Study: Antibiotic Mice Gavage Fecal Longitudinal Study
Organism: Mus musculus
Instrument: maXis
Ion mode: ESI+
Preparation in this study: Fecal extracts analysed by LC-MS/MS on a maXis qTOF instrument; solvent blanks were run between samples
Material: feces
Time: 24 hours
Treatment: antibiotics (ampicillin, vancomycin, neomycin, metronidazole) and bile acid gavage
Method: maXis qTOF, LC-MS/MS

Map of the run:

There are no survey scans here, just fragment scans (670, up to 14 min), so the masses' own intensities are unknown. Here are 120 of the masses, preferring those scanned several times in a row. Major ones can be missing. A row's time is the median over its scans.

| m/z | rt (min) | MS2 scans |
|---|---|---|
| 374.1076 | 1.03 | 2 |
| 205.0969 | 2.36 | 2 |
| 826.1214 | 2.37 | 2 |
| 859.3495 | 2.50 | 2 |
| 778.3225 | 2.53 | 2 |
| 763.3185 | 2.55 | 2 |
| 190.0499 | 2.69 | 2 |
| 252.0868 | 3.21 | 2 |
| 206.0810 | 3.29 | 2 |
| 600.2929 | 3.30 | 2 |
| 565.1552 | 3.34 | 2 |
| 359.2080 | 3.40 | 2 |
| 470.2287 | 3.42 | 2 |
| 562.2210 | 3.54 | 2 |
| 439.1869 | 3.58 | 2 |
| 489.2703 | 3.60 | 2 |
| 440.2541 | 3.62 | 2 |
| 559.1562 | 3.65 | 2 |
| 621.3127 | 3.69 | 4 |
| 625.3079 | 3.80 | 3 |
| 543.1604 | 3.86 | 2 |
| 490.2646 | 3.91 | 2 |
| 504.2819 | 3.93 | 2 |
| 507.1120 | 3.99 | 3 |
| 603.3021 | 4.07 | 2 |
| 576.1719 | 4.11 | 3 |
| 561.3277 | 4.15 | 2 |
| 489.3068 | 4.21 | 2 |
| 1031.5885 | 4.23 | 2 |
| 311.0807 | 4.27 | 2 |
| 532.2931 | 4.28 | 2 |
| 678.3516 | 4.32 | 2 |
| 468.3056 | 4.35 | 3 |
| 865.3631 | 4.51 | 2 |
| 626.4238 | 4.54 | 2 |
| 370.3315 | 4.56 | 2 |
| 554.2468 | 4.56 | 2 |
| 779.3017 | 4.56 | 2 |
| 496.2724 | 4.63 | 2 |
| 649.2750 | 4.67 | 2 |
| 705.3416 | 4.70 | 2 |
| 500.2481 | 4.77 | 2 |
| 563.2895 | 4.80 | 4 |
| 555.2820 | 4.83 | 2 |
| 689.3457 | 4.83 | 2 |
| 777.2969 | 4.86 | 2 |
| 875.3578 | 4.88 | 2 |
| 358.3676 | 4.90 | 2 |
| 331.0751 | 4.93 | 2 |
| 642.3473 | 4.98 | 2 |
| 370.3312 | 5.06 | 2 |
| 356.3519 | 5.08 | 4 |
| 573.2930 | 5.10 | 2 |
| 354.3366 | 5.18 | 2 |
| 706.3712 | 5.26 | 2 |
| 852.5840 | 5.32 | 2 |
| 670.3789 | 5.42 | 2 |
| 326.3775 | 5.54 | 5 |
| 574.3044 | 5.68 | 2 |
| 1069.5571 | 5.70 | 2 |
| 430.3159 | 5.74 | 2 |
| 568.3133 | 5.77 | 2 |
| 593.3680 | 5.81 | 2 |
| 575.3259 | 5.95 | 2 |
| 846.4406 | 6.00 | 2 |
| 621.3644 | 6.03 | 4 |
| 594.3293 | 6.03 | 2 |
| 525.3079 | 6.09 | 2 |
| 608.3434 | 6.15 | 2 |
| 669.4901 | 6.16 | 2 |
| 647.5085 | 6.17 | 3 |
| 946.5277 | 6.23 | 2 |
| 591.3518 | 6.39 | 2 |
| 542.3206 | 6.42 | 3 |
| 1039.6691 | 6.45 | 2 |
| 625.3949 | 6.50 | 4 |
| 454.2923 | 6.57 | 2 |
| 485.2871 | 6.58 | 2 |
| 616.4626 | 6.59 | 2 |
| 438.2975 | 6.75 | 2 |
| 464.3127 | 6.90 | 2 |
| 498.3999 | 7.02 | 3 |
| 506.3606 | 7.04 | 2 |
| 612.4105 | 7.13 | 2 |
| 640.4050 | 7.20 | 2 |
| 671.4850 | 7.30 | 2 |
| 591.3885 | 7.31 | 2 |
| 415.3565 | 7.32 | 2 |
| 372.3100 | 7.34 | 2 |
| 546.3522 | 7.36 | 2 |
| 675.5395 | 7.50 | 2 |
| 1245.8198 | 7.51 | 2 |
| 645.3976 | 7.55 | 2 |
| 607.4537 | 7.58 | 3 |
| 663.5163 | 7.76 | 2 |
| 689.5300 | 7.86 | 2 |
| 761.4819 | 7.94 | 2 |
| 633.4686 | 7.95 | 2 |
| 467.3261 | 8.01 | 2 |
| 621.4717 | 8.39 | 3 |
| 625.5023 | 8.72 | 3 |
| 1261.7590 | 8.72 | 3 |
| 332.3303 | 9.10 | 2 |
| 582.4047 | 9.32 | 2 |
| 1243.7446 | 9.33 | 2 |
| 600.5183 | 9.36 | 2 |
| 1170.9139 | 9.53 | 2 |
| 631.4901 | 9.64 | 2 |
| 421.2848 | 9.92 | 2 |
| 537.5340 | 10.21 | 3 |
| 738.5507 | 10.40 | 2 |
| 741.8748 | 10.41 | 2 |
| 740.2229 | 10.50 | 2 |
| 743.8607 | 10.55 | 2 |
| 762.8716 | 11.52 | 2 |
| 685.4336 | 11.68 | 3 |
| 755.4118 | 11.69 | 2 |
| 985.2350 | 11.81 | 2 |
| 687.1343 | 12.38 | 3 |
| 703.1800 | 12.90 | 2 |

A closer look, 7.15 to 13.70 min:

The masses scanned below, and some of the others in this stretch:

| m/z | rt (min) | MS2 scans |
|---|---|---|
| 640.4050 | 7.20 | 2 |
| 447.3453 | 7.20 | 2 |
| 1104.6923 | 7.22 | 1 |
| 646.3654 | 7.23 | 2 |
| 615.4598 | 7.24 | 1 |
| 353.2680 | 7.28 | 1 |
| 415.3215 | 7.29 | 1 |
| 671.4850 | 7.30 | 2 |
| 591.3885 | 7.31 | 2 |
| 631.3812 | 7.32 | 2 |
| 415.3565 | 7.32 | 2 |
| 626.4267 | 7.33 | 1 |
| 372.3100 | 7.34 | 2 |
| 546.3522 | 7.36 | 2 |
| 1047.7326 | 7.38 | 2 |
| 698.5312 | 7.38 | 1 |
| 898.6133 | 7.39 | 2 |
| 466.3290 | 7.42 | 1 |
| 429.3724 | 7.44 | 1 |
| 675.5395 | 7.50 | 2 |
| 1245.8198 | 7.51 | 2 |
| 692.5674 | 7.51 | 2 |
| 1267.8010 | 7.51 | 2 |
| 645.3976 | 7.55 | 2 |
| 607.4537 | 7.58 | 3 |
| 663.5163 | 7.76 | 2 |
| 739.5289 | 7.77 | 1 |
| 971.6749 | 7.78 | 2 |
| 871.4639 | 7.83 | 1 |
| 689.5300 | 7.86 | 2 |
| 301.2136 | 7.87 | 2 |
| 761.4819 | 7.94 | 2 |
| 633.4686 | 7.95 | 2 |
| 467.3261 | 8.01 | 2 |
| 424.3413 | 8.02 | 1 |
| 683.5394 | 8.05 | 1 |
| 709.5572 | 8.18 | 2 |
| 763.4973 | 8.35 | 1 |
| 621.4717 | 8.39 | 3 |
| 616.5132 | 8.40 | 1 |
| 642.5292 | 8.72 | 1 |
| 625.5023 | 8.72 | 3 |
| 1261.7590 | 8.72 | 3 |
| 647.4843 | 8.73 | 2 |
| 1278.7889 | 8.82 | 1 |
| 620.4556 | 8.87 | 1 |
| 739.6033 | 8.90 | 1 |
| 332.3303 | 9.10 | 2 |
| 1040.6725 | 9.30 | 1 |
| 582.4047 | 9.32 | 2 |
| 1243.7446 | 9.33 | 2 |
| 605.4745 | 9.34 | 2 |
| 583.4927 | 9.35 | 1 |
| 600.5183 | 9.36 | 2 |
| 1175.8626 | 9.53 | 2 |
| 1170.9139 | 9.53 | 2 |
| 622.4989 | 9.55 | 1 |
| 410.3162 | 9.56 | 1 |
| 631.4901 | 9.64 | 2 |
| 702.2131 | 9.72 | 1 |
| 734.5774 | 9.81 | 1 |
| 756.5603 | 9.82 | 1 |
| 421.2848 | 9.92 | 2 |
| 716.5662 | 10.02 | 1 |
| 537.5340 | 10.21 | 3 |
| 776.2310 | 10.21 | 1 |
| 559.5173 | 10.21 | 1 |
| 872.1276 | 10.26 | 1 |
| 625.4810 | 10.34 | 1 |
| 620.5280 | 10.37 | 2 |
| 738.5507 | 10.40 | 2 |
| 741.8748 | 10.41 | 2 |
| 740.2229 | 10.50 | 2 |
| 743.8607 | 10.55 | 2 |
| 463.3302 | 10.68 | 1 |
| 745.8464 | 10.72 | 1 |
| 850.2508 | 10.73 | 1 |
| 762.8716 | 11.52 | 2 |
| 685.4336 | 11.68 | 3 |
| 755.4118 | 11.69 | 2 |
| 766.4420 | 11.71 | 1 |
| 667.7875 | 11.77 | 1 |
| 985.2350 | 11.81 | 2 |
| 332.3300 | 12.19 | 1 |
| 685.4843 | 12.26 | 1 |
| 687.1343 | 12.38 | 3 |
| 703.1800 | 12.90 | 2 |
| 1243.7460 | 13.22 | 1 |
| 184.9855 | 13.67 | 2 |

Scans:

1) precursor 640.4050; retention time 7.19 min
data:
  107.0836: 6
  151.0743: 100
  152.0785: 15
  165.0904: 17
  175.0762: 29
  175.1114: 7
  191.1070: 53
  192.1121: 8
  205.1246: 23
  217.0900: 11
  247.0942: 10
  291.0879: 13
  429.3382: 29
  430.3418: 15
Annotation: Best ion formula, uncertain: C34H58NO10+. Confidence 0.66.
Peak formulas, by exact mass:
- 430.3418: C28H46O3+•
- 429.3382: C31H43N+•
- 291.0879: C18H13NO3+•
- 191.1070: C12H15O2+
- 175.1114: C12H15O+
- 165.0904: C10H13O2+
- 151.0743: C9H11O2+

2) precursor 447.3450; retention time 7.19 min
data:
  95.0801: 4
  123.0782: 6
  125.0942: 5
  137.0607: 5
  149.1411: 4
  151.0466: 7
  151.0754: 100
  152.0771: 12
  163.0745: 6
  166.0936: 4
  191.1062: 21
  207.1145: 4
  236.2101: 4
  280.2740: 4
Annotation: Ion formula C28H47O4+; adduct and structure open. A better scan would help confirm this. Confidence 0.90.
Structure candidates for C28H46O4 [M+H]+, most likely first:
- 13'-Carboxy-gamma-tocopherol, Cc1c(O)cc2c(c1C)OC(C)(CCCC(C)CCCC(C)CCCC(C)C(=O)O)CC2 0.11
- none of these 0.89
Peak formulas, by exact mass:
- 191.1062: C12H15O2+
- 163.0745: C10H11O2+
- 151.0754: C9H11O2+

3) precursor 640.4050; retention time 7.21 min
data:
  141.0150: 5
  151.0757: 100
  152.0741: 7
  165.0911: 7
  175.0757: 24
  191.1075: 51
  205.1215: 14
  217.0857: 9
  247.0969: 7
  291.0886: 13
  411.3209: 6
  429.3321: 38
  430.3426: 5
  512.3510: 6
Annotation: Best ion formula, uncertain: C34H58NO10+. Confidence 0.66.
Structure candidates for C34H54O10 [M+NH4]+, most likely first:
- Cc1c(OC2OC(C(=O)O)C(O)C(O)C2O)cc2c(c1C)OC(C)(CCCC(C)CCCC(C)CCCC(C)C(=O)O)CC2 (in silico) 0.07
- Cc1c(O)cc2c(c1C)OC(C)(CCCC(C)CCCC(C)CCCC(C)C(=O)OC1OC(C(=O)O)C(O)C(O)C1O)CC2 (in silico) 0.03
- none of these 0.90
Peak formulas, by exact mass:
- 291.0886: C18H13NO3+•
- 247.0969: C14H15O4+
- 217.0857: C13H13O3+
- 205.1215: C13H17O2+
- 175.0757: C11H11O2+
- 165.0911: C10H13O2+
- 151.0757: C9H11O2+

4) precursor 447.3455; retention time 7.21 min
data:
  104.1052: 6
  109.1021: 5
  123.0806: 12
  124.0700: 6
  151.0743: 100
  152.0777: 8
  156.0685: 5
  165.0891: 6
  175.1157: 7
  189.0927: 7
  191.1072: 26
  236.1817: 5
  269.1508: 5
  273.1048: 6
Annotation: Ion formula C28H47O4+; adduct and structure open. A better scan would help confirm this. Confidence 0.90.
Structure candidates for C28H46O4 [M+H]+, most likely first:
- 13'-Carboxy-gamma-tocopherol, Cc1c(O)cc2c(c1C)OC(C)(CCCC(C)CCCC(C)CCCC(C)C(=O)O)CC2 0.11
- none of these 0.89
Peak formulas, by exact mass:
- 191.1072: C12H15O2+
- 151.0743: C9H11O2+
- 123.0806: C8H11O+

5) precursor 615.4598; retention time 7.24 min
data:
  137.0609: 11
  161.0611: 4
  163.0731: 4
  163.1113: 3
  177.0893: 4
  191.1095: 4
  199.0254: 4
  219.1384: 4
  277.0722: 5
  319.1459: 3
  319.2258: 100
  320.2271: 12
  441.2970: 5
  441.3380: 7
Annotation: Best ion formula, uncertain: C36H64NaO6+. A better scan would help confirm this. Confidence 0.89.
Peak formulas, by exact mass:
- 441.2970: C26H42NaO4+ (C10H22O2 lost)
- 319.2258: C20H31O3+
- 163.0731: C8H12NaO2+

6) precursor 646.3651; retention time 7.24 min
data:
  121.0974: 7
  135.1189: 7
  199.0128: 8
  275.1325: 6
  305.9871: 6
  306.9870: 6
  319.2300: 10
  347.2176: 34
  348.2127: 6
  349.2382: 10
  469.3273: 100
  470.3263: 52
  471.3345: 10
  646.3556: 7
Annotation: C34H54NaO10+; most likely C34H54O10 as [M+Na]+. No structure assigned. The selected precursor is its M+1 isotope peak. Confidence 0.76.

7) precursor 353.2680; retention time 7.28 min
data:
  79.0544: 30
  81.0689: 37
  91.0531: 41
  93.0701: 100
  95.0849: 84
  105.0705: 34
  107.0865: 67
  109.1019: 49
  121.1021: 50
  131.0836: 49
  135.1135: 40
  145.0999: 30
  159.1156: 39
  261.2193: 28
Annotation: Ion formula C21H37O4+; adduct and structure open. A better scan would help confirm this.

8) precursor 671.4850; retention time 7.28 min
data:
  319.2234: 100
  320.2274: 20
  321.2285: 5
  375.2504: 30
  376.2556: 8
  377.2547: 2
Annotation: Best ion formula, uncertain: C39H68NaO7+.
Peak formulas, by exact mass:
- 319.2234: C18H32NaO3+

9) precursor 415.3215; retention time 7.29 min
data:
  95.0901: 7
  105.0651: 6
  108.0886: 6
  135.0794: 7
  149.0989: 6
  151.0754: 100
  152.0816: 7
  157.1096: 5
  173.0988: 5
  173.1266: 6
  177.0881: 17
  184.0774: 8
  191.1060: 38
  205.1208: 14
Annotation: Best ion formula, uncertain: C27H43O3+. Possibly formed in the source. Confidence 0.53.
Peak formulas, by exact mass:
- 191.1060: C12H15O2+
- 151.0754: C9H11O2+
- 135.0794: C9H11O+

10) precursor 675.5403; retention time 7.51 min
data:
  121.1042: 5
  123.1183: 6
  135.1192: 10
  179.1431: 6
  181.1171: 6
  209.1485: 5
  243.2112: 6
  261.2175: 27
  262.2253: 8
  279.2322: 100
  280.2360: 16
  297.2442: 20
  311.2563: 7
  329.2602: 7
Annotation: Tentatively the lipid PE-Cer 35:1;O2 (C37H75N2O6P, [M+H]+). A better scan would help confirm this. Confidence 0.67.
Peak formulas, by exact mass:
- 311.2563: C19H35O3+
- 279.2322: C18H31O2+
- 261.2175: C13H29N2O3+
- 243.2112: C18H27+
- 179.1431: C12H19O+

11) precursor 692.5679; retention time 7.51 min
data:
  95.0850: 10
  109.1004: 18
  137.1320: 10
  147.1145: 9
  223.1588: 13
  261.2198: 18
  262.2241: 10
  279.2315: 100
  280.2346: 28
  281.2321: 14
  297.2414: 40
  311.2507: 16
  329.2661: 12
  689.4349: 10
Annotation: Comes out with scan 10, and together they fit one molecule, C37H75N2O6P, as [M+H]+ there and [M+NH4]+ here. The ion is then C37H79N3O6P+.
Peak formulas, by exact mass:
- 297.2414: C18H33O3+
- 279.2315: C18H31O2+
- 261.2198: C18H29O+
- 137.1320: C10H17+
- 109.1004: C8H13+
- 95.0850: C7H11+

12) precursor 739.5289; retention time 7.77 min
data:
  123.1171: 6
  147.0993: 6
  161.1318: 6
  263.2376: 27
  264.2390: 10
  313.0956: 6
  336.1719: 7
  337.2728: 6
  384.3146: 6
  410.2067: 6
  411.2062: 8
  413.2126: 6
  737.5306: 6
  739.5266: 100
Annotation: By mass alone: 161.1318 C12H17+, 123.1171 C9H15+.

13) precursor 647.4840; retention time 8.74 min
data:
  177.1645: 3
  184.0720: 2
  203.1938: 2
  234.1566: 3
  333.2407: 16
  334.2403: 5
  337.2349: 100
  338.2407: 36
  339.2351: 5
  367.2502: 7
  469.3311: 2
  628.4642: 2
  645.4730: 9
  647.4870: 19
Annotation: Best ion formula, uncertain: C37H68NaO7+. Another ion of the same compound would help confirm this. Confidence 0.75.
Peak formulas, by exact mass:
- 647.4870: precursor
- 337.2349: C18H34NaO4+

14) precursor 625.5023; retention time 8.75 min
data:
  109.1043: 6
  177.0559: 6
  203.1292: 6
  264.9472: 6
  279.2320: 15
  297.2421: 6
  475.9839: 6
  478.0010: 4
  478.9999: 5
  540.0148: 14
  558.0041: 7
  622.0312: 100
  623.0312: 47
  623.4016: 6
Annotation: Best ion formula, uncertain: C37H69O7+. Another ion of the same compound would help confirm this. Much of the strong signal is not assigned to this ion.

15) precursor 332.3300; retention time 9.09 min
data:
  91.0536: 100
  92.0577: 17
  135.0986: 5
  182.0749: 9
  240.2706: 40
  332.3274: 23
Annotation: Tentatively Benzyl-dimethyl-tetradecylammonium, CCCCCCCCCCCCCC[N+](C)(C)Cc1ccccc1 or a related isomer (C23H42N, [M]+). Confidence 0.58. Likely class: Benzene and substituted derivatives.
Peak formulas, by exact mass:
- 332.3274: precursor
- 91.0536: C7H7+

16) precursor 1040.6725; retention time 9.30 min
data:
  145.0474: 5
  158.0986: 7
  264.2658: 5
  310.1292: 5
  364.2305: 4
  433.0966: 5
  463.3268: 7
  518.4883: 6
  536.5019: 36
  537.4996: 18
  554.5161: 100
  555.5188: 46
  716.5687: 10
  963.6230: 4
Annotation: Best ion formula, uncertain: C52H98NO19+. Much of the strong signal is not assigned to this ion.

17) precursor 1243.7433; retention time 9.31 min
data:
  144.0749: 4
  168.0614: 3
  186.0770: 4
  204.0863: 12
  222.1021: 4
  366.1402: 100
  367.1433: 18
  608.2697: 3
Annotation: Best ion formula, uncertain: C60H111N2O24+. A better scan would help confirm this. Confidence 0.65.
Structure candidates for C60H110N2O24 [M+H]+, most likely first:
- GA1 t18:0/16:1, CCCCCCCCCC=CCCCCC(=O)NC(COC1OC(CO)C(OC2OC(CO)C(OC3OC(CO)C(O)C(OC4OC(CO)C(O)C(O)C4O)C3NC(C)=O)C(O)C2O)C(O)C1O)C(O)C(O)CCCCCCCCCCCCCC 0.09
- Gb4Cer t18:0/16:1, CCCCCCC=CCCCCCCCC(=O)NC(COC1OC(CO)C(OC2OC(CO)C(OC3OC(CO)C(O)C(OC4OC(CO)C(O)C(O)C4NC(C)=O)C3O)C(O)C2O)C(O)C1O)C(O)C(O)CCCCCCCCCCCCCC 0.06
- iGb4Cer t18:0/16:1, CCCCCCC=CCCCCCCCC(=O)NC(COC1OC(CO)C(OC2OC(CO)C(O)C(OC3OC(CO)C(O)C(OC4OC(CO)C(O)C(O)C4NC(C)=O)C3O)C2O)C(O)C1O)C(O)C(O)CCCCCCCCCCCCCC 0.03
- none of these 0.82
Peak formulas, by exact mass:
- 366.1402: C14H24NO10+
- 204.0863: C8H14NO5+

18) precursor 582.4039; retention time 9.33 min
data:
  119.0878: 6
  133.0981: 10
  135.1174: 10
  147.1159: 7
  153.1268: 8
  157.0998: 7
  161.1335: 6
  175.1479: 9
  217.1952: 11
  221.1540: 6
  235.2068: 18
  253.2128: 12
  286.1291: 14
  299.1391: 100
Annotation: By mass alone: 147.1159 C11H15+.

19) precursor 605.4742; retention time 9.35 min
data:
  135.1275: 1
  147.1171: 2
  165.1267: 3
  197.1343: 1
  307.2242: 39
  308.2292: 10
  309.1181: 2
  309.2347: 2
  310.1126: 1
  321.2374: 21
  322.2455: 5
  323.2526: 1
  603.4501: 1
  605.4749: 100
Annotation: Best ion formula, uncertain: C35H66NaO6+. A better scan would help confirm this. Confidence 0.69.
Peak formulas, by exact mass:
- 605.4749: precursor
- 307.2242: C17H32NaO3+
- 165.1267: C11H17O+
- 147.1171: C11H15+

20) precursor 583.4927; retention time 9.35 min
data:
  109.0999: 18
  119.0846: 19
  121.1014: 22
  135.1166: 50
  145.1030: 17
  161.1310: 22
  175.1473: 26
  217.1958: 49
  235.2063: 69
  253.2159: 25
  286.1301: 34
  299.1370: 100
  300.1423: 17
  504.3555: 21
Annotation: Best ion formula, uncertain: C35H67O6+. Another ion of the same compound would help confirm this.

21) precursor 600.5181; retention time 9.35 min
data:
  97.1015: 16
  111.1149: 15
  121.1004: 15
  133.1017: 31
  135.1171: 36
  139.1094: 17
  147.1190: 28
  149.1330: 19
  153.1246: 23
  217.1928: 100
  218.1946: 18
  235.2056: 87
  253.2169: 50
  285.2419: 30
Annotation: C35H70NO6+; most likely C35H66O6 as [M+NH4]+. No structure assigned. A better scan would help confirm this. Confidence 0.78.
Peak formulas, by exact mass:
- 285.2419: C17H33O3+
- 253.2169: C16H29O2+
- 235.2056: C16H27O+
- 149.1330: C11H17+
- 135.1171: C10H15+
- 133.1017: C10H13+
- 121.1004: C9H13+
- 97.1015: C7H13+

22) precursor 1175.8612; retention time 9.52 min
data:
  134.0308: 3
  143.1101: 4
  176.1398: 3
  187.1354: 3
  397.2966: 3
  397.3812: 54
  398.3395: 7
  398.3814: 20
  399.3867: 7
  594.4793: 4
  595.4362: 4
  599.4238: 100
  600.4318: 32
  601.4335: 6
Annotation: Best ion formula, uncertain: C70H120NaO12+. Much of the strong signal is not assigned to this ion.

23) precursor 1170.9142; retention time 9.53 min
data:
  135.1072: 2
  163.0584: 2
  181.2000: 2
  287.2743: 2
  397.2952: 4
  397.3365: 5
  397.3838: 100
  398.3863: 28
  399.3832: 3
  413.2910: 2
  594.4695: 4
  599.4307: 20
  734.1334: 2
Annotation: Best ion formula, uncertain: C70H124NO12+. Another ion of the same compound would help confirm this. Confidence 0.74.
Peak formulas, by exact mass:
- 397.3838: C29H49+

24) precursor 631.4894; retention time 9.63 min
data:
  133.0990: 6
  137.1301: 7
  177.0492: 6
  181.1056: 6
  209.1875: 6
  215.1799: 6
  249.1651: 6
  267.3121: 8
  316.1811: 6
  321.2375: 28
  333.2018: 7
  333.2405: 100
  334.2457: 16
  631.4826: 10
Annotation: C37H68NaO6+; most likely C37H68O6 as [M+Na]+. No structure assigned. Confidence 0.85. Likely class: Fatty Acyls.
Structure candidates for C37H68O6 [M+Na]+, most likely first:
- CCCCCCC(O)CC=CCCCCCCCC(=O)OCOC(=O)CCCCCCCC=CCC(O)CCCCCC 0.35
- CCCCCC=CCC(O)CCCCCCCCC(=O)OCOC(=O)CCCCCCCCC(O)CC=CCCCCC 0.06
- none of these 0.59
Peak formulas, by exact mass:
- 631.4826: precursor
- 333.2018: C18H30NaO4+
- 215.1799: C16H23+
- 209.1875: C12H26NaO+

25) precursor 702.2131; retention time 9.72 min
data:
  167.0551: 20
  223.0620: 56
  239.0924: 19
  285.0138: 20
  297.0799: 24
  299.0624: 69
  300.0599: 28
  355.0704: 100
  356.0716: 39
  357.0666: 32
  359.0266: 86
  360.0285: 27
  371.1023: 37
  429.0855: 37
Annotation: Reads as siloxane background ion. Confidence 0.95.

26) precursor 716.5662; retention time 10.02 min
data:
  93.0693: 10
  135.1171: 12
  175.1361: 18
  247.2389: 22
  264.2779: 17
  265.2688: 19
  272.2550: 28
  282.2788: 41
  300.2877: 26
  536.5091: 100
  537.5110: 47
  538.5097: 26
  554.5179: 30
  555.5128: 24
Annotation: Best ion formula, uncertain: C40H78NO9+.

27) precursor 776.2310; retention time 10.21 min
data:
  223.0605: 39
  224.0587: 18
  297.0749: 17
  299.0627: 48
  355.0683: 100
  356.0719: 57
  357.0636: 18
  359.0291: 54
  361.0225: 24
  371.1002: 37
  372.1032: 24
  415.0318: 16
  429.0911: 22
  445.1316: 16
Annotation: Reads as siloxane background ion. Confidence 0.95.

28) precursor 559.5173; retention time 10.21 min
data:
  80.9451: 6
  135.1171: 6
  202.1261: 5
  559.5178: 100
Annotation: Ion formula C34H68N2NaO2+; adduct and structure open. Another ion of the same compound would help confirm this.

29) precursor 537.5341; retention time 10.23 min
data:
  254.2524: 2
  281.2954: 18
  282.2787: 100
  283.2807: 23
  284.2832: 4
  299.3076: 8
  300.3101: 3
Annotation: C34H69N2O2+; most likely C34H68N2O2 as [M+H]+. No structure assigned. A better scan would help confirm this. Confidence 0.93.
Structure candidates for C34H68N2O2 [M+H]+, most likely first:
- N-[2-(hexadecanoylamino)ethyl]hexadecanamide, CCCCCCCCCCCCCCCC(=O)NCCNC(=O)CCCCCCCCCCCCCCC 0.45
- none of these 0.55
Peak formulas, by exact mass:
- 282.2787: C18H36NO+
- 281.2954: C18H37N2+

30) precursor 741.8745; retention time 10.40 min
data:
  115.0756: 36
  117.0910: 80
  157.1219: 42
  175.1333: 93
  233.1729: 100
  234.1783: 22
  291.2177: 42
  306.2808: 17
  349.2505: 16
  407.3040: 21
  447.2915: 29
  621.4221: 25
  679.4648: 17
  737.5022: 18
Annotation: By mass alone: 157.1219 C9H17O2+, 117.0910 C6H13O2+, 115.0756 C6H11O2+.

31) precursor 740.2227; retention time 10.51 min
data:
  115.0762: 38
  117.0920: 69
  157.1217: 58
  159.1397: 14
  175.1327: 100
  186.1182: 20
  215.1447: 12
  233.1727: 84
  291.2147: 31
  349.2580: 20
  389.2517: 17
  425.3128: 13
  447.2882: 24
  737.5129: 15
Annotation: Unknown.

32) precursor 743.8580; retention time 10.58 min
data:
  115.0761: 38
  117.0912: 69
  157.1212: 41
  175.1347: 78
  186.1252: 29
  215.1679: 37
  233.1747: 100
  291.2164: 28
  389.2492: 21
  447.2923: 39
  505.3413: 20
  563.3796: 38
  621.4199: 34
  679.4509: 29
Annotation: By mass alone: 117.0912 C6H13O2+.

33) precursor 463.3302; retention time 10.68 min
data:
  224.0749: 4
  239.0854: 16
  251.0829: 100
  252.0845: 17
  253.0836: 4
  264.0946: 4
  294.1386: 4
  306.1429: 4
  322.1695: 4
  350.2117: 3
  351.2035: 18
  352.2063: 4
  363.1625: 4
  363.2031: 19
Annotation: Ion formula C30H43N2O2+; adduct and structure open. A better scan would help confirm this.

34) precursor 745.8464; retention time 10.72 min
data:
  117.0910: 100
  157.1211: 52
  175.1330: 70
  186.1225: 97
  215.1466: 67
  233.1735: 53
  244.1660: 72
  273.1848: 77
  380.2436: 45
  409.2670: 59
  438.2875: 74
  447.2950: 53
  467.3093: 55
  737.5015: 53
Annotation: By mass alone: 117.0910 C6H13O2+.

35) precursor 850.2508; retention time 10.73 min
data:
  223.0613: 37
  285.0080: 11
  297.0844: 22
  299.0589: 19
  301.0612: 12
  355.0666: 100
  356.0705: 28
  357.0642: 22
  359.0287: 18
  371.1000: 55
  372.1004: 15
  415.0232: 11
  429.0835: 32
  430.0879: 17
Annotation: Reads as siloxane background ion. Confidence 0.95.

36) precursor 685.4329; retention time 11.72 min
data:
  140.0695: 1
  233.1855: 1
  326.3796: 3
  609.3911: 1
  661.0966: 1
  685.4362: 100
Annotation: Best ion formula, uncertain: C42H63NaO4P+. Another ion of the same compound would help confirm this.

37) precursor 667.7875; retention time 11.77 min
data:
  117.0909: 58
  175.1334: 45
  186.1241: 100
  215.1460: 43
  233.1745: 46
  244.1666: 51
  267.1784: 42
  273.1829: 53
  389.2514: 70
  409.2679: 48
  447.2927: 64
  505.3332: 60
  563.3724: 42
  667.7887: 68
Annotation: By mass alone: 117.0909 C6H13O2+.

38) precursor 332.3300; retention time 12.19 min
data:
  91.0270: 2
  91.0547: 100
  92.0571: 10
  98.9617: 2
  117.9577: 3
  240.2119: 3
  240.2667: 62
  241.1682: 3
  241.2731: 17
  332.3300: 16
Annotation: Likely Benzyl-dimethyl-tetradecylammonium, CCCCCCCCCCCCCC[N+](C)(C)Cc1ccccc1 or a close isomer (C23H42N, [M]+). Confidence 0.83. Likely class: Benzene and substituted derivatives. A better scan would help confirm this.
Peak formulas, by exact mass:
- 332.3300: precursor
- 91.0547: C7H7+

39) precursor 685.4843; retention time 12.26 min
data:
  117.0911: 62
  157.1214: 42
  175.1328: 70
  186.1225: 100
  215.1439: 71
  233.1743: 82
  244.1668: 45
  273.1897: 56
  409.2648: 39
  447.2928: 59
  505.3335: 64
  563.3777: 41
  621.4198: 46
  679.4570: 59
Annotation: By mass alone: 117.0911 C6H13O2+.

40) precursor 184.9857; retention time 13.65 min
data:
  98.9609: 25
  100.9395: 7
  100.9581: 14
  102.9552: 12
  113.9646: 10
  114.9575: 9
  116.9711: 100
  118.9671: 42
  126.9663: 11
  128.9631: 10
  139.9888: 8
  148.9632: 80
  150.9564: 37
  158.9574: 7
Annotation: Reads as inorganic or metal-containing ion. Confidence 0.80.

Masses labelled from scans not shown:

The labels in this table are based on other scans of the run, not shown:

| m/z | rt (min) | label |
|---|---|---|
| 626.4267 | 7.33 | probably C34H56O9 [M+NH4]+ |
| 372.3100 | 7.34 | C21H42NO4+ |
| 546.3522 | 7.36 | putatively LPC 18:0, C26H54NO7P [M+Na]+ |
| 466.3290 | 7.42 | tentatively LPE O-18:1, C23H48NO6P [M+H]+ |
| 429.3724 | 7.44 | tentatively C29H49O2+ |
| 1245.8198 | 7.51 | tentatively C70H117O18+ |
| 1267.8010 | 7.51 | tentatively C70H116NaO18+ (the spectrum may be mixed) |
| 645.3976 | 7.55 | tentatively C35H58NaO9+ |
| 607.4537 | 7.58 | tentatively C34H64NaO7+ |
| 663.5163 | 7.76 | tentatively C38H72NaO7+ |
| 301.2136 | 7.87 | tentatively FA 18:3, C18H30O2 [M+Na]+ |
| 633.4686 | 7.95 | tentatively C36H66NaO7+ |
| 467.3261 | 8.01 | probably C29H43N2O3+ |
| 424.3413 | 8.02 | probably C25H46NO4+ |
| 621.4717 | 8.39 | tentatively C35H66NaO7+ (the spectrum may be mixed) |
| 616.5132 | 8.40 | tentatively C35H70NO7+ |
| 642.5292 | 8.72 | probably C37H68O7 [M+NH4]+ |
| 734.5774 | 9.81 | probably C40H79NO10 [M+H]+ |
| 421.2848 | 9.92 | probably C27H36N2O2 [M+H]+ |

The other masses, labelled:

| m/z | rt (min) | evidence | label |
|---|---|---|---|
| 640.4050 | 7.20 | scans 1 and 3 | tentatively C34H58NO10+ |
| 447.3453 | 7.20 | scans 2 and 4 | probably C28H47O4+ |
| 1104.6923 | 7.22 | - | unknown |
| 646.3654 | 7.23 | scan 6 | perhaps an isotope peak of C34H54NaO10+ |
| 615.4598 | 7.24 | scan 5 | tentatively C36H64NaO6+ |
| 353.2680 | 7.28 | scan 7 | probably C21H37O4+ |
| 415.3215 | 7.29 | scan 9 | tentatively C27H43O3+ |
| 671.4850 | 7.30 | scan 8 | tentatively C39H68NaO7+ |
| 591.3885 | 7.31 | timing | probably [M+H-H2O]+ of the molecule that gives 626.4267 (C34H56O9) |
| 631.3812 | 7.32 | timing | probably [M+Na]+ of the molecule that gives 626.4267 (C34H56O9) |
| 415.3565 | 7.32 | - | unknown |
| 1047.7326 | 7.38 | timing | probably [2M+H]+ of the molecule that gives 546.3522 (putatively LPC 18:0) |
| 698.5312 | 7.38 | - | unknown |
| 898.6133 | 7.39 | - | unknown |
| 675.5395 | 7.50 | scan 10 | tentatively PE-Cer 35:1;O2, C37H75N2O6P [M+H]+ |
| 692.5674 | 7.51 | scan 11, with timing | probably [M+NH4]+ of the molecule that gives 675.5395 (tentatively PE-Cer 35:1;O2) |
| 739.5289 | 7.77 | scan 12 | unknown |
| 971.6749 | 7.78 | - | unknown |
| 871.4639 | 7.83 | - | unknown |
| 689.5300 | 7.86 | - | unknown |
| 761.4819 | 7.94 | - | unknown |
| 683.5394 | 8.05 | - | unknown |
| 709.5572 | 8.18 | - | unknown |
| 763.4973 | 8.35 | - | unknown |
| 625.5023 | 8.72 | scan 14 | tentatively C37H69O7+ (the spectrum may be mixed) |
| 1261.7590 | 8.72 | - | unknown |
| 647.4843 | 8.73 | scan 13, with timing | probably [M+Na]+ of the molecule that gives 642.5292 (C37H68O7) |
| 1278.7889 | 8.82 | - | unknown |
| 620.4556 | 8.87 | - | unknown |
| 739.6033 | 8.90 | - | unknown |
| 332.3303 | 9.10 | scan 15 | tentatively Benzyl-dimethyl-tetradecylammonium or an isomer, C23H42N [M]+, usually a lab contaminant |
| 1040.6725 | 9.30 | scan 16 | tentatively C52H98NO19+ (the spectrum may be mixed) |
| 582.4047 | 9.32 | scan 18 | unknown |
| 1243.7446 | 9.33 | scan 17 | tentatively C60H111N2O24+ |
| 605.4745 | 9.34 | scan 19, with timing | probably [M+Na]+ of the molecule that gives 600.5183 (C35H66O6) |
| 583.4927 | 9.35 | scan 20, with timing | probably [M+H]+ of the molecule that gives 600.5183 (C35H66O6) |
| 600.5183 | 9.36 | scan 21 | probably C35H66O6 [M+NH4]+ |
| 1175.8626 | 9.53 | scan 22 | tentatively C70H120NaO12+ (the spectrum may be mixed) |
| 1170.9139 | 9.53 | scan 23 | tentatively C70H124NO12+ |
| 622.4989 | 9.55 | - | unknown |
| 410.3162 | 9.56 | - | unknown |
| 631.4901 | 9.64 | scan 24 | probably C37H68O6 [M+Na]+ |
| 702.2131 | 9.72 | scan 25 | probably a siloxane background ion |
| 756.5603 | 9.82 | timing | probably [M+Na]+ of the molecule that gives 734.5774 (C40H79NO10) |
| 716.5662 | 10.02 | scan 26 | tentatively C40H78NO9+ |
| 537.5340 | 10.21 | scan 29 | probably C34H68N2O2 [M+H]+ |
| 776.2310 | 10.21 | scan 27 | probably a siloxane background ion |
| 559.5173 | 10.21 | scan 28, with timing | probably [M+Na]+ of the molecule that gives 537.5340 (C34H68N2O2) |
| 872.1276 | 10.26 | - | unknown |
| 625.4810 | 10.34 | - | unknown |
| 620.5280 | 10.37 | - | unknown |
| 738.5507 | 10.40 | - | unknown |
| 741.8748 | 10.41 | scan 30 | unknown |
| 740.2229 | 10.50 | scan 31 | unknown |
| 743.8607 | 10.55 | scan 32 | unknown |
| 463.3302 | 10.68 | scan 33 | probably C30H43N2O2+ |
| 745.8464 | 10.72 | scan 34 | unknown |
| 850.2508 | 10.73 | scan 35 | probably a siloxane background ion |
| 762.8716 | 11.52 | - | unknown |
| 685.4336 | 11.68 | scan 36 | tentatively C42H63NaO4P+ |
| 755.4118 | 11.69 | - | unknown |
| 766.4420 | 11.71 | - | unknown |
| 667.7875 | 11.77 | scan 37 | unknown |
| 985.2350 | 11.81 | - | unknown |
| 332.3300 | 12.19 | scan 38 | likely Benzyl-dimethyl-tetradecylammonium or an isomer, C23H42N [M]+, usually a lab contaminant |
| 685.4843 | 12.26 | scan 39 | unknown |
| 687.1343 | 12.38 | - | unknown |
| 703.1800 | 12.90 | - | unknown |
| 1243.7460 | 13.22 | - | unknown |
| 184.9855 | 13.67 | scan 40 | probably an inorganic or metal-containing ion |

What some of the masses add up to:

- At 7.33 min, 3 masses probably come from one molecule, C34H56O9: 626.4267 [M+NH4]+, 631.3812 [M+Na]+ and 591.3885 [M+H-H2O]+.
- At 7.36 min, 2 masses probably come from one molecule, putatively LPC 18:0 (C26H54NO7P): 546.3522 [M+Na]+ and 1047.7326 [2M+H]+.
- At 7.50 min, 2 masses probably come from one molecule, tentatively PE-Cer 35:1;O2 (C37H75N2O6P): 675.5395 [M+H]+ and 692.5674 [M+NH4]+.
- At 8.72 min, 2 masses probably come from one molecule, C37H68O7: 642.5292 [M+NH4]+ and 647.4843 [M+Na]+.
- At 9.36 min, 3 masses probably come from one molecule, C35H66O6: 600.5183 [M+NH4]+, 583.4927 [M+H]+ and 605.4745 [M+Na]+.
- At 9.81 min, 2 masses probably come from one molecule, C40H79NO10: 734.5774 [M+H]+ and 756.5603 [M+Na]+.
- At 10.21 min, 2 masses probably come from one molecule, C34H68N2O2: 537.5340 [M+H]+ and 559.5173 [M+Na]+.